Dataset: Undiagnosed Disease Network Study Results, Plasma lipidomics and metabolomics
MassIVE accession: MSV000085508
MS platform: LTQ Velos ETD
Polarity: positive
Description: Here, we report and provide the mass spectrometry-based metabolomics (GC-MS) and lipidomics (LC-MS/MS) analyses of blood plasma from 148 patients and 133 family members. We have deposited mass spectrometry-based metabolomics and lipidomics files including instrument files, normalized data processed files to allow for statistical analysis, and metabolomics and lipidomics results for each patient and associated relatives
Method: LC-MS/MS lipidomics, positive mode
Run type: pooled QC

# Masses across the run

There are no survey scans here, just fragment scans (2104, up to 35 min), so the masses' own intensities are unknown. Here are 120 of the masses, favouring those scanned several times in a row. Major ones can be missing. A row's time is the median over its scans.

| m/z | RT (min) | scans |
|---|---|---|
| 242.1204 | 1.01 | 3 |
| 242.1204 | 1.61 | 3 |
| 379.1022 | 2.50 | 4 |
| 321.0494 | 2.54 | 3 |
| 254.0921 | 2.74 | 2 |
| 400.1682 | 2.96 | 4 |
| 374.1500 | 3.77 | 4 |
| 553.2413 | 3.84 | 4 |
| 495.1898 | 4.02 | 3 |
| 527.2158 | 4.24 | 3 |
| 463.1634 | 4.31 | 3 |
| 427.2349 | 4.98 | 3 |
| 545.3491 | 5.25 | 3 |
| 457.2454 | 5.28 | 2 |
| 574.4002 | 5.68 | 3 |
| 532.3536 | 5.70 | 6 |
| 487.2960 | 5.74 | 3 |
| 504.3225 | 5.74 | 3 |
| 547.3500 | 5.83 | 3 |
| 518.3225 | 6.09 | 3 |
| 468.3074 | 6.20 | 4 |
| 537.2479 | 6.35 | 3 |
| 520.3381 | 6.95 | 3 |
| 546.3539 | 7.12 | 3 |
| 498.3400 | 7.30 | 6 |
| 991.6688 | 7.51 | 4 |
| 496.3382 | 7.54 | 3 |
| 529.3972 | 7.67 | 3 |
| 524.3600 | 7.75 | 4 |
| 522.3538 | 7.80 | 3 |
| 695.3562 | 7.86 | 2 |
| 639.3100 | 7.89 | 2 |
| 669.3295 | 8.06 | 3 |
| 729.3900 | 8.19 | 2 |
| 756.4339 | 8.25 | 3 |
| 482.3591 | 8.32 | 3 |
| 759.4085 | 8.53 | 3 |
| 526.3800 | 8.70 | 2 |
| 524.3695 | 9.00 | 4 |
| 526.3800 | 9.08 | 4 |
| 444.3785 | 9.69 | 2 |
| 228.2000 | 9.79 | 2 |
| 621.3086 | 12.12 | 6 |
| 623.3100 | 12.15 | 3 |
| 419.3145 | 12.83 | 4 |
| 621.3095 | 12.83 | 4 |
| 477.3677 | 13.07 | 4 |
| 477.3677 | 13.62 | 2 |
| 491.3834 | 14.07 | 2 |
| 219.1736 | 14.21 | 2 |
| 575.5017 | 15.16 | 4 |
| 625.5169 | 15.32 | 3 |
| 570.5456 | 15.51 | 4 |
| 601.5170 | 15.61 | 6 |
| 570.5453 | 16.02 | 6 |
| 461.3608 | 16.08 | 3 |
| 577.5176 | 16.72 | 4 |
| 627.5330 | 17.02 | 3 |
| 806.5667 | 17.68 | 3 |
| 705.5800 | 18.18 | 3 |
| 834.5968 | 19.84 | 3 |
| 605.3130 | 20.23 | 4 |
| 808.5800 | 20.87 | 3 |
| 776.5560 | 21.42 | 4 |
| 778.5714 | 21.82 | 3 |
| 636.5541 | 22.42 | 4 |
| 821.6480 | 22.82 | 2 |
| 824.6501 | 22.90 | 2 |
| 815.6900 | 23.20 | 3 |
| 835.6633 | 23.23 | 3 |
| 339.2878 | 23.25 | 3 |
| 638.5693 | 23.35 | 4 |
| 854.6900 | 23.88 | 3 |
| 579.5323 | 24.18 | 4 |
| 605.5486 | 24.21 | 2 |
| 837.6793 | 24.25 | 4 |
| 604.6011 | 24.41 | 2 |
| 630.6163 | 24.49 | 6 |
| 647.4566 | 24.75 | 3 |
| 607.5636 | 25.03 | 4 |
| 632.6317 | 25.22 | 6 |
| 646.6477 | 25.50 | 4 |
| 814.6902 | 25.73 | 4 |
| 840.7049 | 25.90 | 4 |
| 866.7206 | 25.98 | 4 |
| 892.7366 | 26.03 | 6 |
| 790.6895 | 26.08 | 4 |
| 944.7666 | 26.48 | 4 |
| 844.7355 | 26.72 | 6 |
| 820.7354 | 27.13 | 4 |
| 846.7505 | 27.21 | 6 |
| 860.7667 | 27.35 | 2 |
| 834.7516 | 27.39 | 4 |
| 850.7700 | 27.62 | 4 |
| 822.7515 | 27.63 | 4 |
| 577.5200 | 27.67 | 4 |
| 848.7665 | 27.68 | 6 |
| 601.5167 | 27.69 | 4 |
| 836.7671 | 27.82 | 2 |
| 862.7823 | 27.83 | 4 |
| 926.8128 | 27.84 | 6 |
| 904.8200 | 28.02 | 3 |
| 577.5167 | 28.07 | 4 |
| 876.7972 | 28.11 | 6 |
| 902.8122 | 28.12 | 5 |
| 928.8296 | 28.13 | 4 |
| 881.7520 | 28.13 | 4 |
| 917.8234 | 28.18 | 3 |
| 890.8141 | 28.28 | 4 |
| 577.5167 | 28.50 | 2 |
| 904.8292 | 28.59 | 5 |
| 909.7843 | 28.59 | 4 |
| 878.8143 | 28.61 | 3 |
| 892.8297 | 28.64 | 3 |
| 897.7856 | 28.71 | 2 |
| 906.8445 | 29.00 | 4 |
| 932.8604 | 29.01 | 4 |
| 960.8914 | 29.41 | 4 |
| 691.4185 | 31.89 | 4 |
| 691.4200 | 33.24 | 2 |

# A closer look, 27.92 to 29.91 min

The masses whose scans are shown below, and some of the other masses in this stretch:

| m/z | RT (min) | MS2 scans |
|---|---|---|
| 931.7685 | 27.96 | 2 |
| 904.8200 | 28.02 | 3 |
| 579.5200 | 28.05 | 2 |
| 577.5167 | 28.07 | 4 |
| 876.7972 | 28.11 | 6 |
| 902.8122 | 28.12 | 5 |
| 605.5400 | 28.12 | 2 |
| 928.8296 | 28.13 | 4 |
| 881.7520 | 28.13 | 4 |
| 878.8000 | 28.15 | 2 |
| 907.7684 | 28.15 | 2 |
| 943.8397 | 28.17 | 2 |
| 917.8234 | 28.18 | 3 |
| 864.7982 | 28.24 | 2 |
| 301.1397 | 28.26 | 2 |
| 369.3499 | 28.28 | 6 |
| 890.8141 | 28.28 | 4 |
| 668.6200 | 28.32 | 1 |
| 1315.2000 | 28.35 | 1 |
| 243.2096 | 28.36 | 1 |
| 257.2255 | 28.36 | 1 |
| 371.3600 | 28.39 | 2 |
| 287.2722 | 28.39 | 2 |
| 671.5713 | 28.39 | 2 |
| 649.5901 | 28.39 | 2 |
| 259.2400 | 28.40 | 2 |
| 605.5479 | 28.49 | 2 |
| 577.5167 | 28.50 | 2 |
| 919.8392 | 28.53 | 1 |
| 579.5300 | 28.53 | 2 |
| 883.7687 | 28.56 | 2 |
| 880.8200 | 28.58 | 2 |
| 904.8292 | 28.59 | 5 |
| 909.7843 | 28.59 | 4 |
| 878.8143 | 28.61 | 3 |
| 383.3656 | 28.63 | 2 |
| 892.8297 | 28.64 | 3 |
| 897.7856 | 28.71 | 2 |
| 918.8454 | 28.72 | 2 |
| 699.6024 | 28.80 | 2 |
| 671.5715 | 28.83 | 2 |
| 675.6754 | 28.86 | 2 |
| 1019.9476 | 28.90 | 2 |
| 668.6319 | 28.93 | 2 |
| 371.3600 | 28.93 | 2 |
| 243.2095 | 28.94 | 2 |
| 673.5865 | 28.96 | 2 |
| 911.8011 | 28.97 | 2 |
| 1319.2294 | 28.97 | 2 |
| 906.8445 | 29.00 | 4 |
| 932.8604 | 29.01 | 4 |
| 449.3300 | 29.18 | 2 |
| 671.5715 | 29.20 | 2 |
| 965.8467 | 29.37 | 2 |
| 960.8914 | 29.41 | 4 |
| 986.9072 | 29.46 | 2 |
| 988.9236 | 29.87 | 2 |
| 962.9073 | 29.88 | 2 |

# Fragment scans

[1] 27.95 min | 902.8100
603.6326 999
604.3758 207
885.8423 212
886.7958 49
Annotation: Tentative composition C57H108NO6+. This scan alone may not settle the call.

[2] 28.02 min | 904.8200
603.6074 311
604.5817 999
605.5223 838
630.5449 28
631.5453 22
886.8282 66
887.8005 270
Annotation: Tentative composition C57H108NO6+. The selected precursor is its M+2 isotope peak.

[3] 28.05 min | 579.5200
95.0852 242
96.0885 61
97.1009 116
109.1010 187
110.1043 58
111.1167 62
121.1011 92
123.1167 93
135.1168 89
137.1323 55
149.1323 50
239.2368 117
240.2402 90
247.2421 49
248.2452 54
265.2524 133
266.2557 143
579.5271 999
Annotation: Fragments with one fitting formula: 149.1323 C11H17+, 137.1323 C10H17+, 135.1168 C10H15+, 123.1167 C9H15+, 121.1011 C9H13+, 111.1167 C8H15+, 109.1010 C8H13+, 97.1009 C7H13+, 95.0852 C7H11+.

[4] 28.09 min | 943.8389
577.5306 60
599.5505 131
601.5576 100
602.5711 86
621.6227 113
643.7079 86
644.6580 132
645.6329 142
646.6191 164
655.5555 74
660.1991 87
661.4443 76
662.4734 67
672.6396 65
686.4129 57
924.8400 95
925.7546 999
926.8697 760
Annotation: Composition C59H111N2O6+; not identified further. Another ion of the same compound would help confirm this. Much of the strong signal is not assigned to this ion.

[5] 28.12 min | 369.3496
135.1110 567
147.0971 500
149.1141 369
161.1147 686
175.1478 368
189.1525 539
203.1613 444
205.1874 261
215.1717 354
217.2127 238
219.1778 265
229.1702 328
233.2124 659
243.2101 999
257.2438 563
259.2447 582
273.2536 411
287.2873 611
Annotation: Tentative composition C27H45+. This scan alone may not settle the call. Much of the strong signal is not assigned to this ion.

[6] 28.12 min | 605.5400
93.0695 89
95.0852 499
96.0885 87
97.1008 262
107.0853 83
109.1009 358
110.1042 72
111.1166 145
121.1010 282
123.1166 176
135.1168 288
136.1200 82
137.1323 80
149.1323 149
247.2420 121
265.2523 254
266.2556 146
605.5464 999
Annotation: Formula candidates: C39H74O2P+, score 0.12. Fragments with one fitting formula: 149.1323 C11H17+, 137.1323 C10H17+, 135.1168 C10H15+, 123.1166 C9H15+, 121.1010 C9H13+, 111.1166 C8H15+, 109.1009 C8H13+, 107.0853 C8H11+, 97.1008 C7H13+, 95.0852 C7H11+, 93.0695 C7H9+.

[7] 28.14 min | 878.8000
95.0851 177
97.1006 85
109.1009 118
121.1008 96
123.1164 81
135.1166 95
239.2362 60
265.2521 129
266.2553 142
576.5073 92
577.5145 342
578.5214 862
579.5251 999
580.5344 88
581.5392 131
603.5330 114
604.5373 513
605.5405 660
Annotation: Fragments with one fitting formula: 135.1166 C10H15+, 123.1164 C9H15+, 121.1008 C9H13+, 109.1009 C8H13+, 97.1006 C7H13+, 95.0851 C7H11+.

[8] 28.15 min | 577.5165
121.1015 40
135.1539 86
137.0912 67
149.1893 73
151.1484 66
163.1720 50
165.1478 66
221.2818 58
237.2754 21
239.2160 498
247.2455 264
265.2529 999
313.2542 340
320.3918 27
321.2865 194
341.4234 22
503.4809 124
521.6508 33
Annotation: Tentative composition C37H69O4+.

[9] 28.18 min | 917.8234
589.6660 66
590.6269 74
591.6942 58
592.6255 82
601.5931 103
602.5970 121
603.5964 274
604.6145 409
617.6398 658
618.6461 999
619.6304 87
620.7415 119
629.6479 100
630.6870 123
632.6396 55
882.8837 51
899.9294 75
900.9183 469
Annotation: Tentative composition C57H109N2O6+. This scan alone may not settle the call.

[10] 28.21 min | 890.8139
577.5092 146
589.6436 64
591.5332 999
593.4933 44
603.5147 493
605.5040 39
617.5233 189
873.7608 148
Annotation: Tentative composition C56H108NO6+.
Peak assignments: 591.5332 C38H71O4+

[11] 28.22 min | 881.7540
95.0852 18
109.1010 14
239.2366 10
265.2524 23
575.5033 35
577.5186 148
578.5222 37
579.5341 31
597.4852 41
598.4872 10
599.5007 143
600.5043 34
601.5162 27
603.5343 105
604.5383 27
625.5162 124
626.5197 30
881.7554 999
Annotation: Ion C55H102NaO6+, likely [M+Na]+ of C55H102O6; structure open. Likely class: Glycerolipids.
Peak assignments: 95.0852 C7H11+ | 109.1010 C8H13+ | 239.2366 C16H31O+ | 265.2524 C18H33O+ | 575.5033 C37H67O4+ | 577.5186 C37H69O4+ | 579.5341 C37H71O4+ | 597.4852 C37H66NaO4+ | 603.5343 C39H71O4+ | 625.5162 C39H70NaO4+ | 881.7554 precursor

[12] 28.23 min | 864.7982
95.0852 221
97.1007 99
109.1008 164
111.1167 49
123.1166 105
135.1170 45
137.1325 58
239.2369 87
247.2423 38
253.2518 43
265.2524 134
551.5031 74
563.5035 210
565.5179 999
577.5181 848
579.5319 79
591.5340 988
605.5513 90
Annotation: triacylglycerol; TG 51:1; C54H102O6; [M+NH4]+.
Peak assignments: 95.0852 C7H11+ | 97.1007 C7H13+ | 109.1008 C8H13+ | 111.1167 C8H15+ | 123.1166 C9H15+ | 135.1170 C10H15+ | 137.1325 C10H17+ | 239.2369 C16H31O+ | 253.2518 C17H33O+ | 265.2524 C18H33O+ | 551.5031 C35H67O4+ | 563.5035 C36H67O4+ | 565.5179 C36H69O4+ | 577.5181 C37H69O4+ | 579.5319 C37H71O4+ | 591.5340 C38H71O4+ | 605.5513 C39H73O4+

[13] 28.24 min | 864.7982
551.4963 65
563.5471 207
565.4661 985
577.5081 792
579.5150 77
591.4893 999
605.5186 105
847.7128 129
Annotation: Tentative composition C54H106NO6+.

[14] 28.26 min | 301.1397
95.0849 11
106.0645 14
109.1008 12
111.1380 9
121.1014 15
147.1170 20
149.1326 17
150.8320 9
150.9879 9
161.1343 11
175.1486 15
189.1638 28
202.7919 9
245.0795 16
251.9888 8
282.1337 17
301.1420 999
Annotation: Composition C16H22NaO4+; not identified further.
Candidates for C16H22O4 [M+Na]+, with the chance of each: Dibutyl phthalate, CCCCOC(=O)c1ccccc1C(=O)OCCCC: 0.23 | not listed: 0.77
Peak assignments: 95.0849 C7H11+ | 109.1008 C8H13+ | 121.1014 C9H13+ | 147.1170 C11H15+ | 149.1326 C11H17+ | 175.1486 C13H19+ | 189.1638 C14H21+ | 301.1420 precursor

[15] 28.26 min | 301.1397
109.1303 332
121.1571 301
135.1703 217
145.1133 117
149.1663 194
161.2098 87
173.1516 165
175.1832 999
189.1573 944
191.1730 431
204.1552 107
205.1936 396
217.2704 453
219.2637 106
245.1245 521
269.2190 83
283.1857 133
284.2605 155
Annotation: Composition C16H22NaO4+; not identified further. This scan alone may not settle the call.

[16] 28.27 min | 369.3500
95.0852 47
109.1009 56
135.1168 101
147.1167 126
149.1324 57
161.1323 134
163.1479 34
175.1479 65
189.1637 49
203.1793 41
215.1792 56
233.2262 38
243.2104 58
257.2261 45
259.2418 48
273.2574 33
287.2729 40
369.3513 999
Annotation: Composition C27H45+; not identified further. Likely class: Steroids and steroid derivatives.
Peak assignments: 95.0852 C7H11+ | 109.1009 C8H13+ | 135.1168 C10H15+ | 147.1167 C11H15+ | 149.1324 C11H17+ | 161.1323 C12H17+ | 163.1479 C12H19+ | 175.1479 C13H19+ | 189.1637 C14H21+ | 203.1793 C15H23+ | 215.1792 C16H23+ | 233.2262 C17H29+ | 243.2104 C18H27+ | 257.2261 C19H29+ | 259.2418 C19H31+ | 273.2574 C20H33+ loss of C7H12 | 287.2729 C21H35+ loss of C6H10 | 369.3513 precursor

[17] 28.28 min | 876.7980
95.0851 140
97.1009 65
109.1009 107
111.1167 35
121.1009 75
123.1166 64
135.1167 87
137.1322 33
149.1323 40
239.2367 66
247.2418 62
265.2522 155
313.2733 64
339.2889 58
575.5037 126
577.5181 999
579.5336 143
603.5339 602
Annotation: Appears at about the same time as scan 11, and together they fit one molecule, C55H102O6, as [M+Na]+ there and [M+NH4]+ here. [M+NH4]+ of TG 52:2, C55H102O6 (rule-based lipid annotation).
Peak assignments: 95.0851 C7H11+ | 97.1009 C7H13+ | 109.1009 C8H13+ | 121.1009 C9H13+ | 123.1166 C9H15+ | 135.1167 C10H15+ | 149.1323 C11H17+ | 239.2367 C16H31O+ | 247.2418 C18H31+ | 265.2522 C18H33O+ | 313.2733 C19H37O3+ | 339.2889 C21H39O3+ | 575.5037 C37H67O4+ | 577.5181 C37H69O4+ | 579.5336 C37H71O4+ | 603.5339 C39H71O4+

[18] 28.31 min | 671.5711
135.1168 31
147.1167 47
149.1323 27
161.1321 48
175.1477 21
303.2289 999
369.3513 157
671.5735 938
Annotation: Tentatively the lipid CE 18:2 (C45H76O2, [M+Na]+).
Peak assignments: 147.1167 C11H15+ | 161.1321 C12H17+ | 303.2289 C18H32NaO2+ | 369.3513 C27H45+ | 671.5735 precursor

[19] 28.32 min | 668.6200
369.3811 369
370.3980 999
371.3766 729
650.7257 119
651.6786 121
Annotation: Tentative composition C41H82NO5+. This scan alone may not settle the call. Much of the strong signal is not assigned to this ion.

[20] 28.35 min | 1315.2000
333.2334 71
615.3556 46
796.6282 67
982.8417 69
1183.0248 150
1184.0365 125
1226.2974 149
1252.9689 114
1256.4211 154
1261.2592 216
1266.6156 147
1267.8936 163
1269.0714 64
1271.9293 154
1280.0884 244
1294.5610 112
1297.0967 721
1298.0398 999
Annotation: Composition C90H156NO4+; not identified further. Another ion of the same compound would help confirm this.

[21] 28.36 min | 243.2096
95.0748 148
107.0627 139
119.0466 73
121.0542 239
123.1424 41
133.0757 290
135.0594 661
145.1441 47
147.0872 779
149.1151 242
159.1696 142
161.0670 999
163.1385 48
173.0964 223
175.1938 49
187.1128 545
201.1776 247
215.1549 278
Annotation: Composition C18H27+; not identified further. This scan alone may not settle the call. Much of the strong signal is not assigned to this ion.

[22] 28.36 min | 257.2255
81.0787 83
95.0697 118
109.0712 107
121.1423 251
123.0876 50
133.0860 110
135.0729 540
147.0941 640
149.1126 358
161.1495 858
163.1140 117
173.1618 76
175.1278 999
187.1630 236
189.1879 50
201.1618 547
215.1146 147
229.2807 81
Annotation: Composition C19H29+; not identified further. This scan alone may not settle the call. Much of the strong signal is not assigned to this ion.

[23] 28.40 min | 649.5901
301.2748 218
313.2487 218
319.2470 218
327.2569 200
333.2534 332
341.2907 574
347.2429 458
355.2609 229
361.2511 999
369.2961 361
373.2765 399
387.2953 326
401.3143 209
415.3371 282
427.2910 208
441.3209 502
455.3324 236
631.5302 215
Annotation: Comes out with scan 18, and the two masses fit one molecule, C45H76O2, as [M+Na]+ there and [M+H]+ here. The ion is then C45H77O2+.

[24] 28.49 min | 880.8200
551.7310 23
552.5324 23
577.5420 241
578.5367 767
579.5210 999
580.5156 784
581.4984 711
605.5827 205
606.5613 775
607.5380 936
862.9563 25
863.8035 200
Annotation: Tentative composition C55H108NO6+. The selected precursor is its M+2 isotope peak.

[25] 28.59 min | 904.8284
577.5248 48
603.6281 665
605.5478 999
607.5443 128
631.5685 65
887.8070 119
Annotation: Composition C57H110NO6+; not identified further. Likely class: Glycerolipids.
Peak assignments: 605.5478 C39H73O4+ | 887.8070 C57H107O6+ loss of NH3

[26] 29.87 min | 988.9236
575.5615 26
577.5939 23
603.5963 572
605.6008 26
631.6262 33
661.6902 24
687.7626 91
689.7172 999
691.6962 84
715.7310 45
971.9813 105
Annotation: Composition C63H122NO6+; not identified further. Likely class: Glycerolipids.
Peak assignments: 689.7172 C47H93O2+ | 691.6962 C46H91O3+ | 715.7310 C49H95O2+

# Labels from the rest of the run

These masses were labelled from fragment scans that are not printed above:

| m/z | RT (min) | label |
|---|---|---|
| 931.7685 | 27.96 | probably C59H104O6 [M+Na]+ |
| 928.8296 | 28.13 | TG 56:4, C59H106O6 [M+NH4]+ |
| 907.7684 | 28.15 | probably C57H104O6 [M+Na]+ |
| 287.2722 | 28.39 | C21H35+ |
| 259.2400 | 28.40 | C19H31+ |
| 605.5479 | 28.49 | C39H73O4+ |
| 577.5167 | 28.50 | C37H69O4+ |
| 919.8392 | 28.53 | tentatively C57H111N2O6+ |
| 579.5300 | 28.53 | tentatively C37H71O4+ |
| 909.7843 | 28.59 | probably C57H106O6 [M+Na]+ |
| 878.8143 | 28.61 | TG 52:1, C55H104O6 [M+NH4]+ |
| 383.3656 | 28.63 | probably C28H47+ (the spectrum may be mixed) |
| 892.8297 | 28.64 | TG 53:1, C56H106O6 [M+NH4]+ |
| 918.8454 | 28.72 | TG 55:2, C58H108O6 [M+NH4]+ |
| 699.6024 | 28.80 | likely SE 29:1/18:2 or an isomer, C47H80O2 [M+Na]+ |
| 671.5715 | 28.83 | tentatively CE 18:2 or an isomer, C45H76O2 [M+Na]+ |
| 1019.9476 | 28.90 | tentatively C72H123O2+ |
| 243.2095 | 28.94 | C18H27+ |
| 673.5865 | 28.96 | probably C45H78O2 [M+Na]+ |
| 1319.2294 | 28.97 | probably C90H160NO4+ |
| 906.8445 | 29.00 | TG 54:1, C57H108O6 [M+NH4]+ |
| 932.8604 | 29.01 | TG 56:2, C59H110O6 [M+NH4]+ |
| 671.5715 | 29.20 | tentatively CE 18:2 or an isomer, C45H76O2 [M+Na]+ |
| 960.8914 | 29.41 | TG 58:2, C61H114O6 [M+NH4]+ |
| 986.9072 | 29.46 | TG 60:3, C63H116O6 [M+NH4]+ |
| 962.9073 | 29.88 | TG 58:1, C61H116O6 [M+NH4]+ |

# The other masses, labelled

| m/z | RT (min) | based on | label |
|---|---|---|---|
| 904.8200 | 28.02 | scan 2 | perhaps an isotope peak of C57H108NO6+ |
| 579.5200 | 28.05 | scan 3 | no label |
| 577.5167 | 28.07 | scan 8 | tentatively C37H69O4+ |
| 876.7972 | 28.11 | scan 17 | TG 52:2, C55H102O6 [M+NH4]+ |
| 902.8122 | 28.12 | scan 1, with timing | probably [M+NH4]+ of the molecule that gives 907.7684 (C57H104O6) |
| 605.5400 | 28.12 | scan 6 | no label |
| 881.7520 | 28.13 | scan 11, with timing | probably [M+Na]+ of the molecule that gives 876.7972 (TG 52:2) |
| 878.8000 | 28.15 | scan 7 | no label |
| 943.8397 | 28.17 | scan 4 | probably C59H111N2O6+ (the spectrum may be mixed) |
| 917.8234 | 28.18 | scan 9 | tentatively C57H109N2O6+ |
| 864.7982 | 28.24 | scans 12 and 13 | TG 51:1, C54H102O6 [M+NH4]+ |
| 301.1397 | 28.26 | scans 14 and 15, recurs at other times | C16H22NaO4+ (perhaps background, or a peak's tail) |
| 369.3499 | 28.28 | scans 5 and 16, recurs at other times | tentatively C27H45+ (the spectrum may be mixed) (perhaps background, or a peak's tail) |
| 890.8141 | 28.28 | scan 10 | tentatively C56H108NO6+ |
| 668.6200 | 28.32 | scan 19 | tentatively C41H82NO5+ (the spectrum may be mixed) |
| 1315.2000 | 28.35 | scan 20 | probably C90H156NO4+ |
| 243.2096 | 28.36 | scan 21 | probably C18H27+ (the spectrum may be mixed) |
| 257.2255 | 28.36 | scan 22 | probably C19H29+ (the spectrum may be mixed) |
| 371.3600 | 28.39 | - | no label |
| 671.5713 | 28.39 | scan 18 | tentatively CE 18:2, C45H76O2 [M+Na]+ |
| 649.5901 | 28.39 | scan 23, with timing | probably [M+H]+ of the molecule that gives 671.5713 (tentatively CE 18:2) |
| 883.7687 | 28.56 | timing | probably [M+Na]+ of the molecule that gives 878.8143 (TG 52:1) |
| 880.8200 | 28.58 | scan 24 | perhaps an isotope peak of C55H108NO6+ |
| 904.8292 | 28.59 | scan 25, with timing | probably [M+NH4]+ of the molecule that gives 909.7843 (C57H106O6) |
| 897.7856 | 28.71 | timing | probably [M+Na]+ of the molecule that gives 892.8297 (TG 53:1) |
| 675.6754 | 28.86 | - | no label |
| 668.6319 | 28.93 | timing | probably [M+NH4]+ of the molecule that gives 673.5865 (C45H78O2) |
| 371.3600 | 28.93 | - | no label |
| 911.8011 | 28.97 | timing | probably [M+Na]+ of the molecule that gives 906.8445 (TG 54:1) |
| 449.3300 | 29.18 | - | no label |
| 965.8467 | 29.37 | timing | probably [M+Na]+ of the molecule that gives 960.8914 (TG 58:2) |
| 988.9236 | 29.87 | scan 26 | C63H122NO6+ |

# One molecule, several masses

- At 28.11 min, 2 masses probably come from one molecule, TG 52:2 (C55H102O6): 876.7972 [M+NH4]+ and 881.7520 [M+Na]+.
- At 28.15 min, 2 masses probably come from one molecule, C57H104O6: 907.7684 [M+Na]+ and 902.8122 [M+NH4]+.
- At 28.39 min, 2 masses probably come from one molecule, tentatively CE 18:2 (C45H76O2): 671.5713 [M+Na]+ and 649.5901 [M+H]+.
- At 28.59 min, 2 masses probably come from one molecule, C57H106O6: 909.7843 [M+Na]+ and 904.8292 [M+NH4]+.
- At 28.61 min, 2 masses probably come from one molecule, TG 52:1 (C55H104O6): 878.8143 [M+NH4]+ and 883.7687 [M+Na]+.
- At 28.64 min, 2 masses probably come from one molecule, TG 53:1 (C56H106O6): 892.8297 [M+NH4]+ and 897.7856 [M+Na]+.
- At 28.96 min, 2 masses probably come from one molecule, C45H78O2: 673.5865 [M+Na]+ and 668.6319 [M+NH4]+.
- At 29.00 min, 2 masses probably come from one molecule, TG 54:1 (C57H108O6): 906.8445 [M+NH4]+ and 911.8011 [M+Na]+.
- At 29.41 min, 2 masses probably come from one molecule, TG 58:2 (C61H114O6): 960.8914 [M+NH4]+ and 965.8467 [M+Na]+.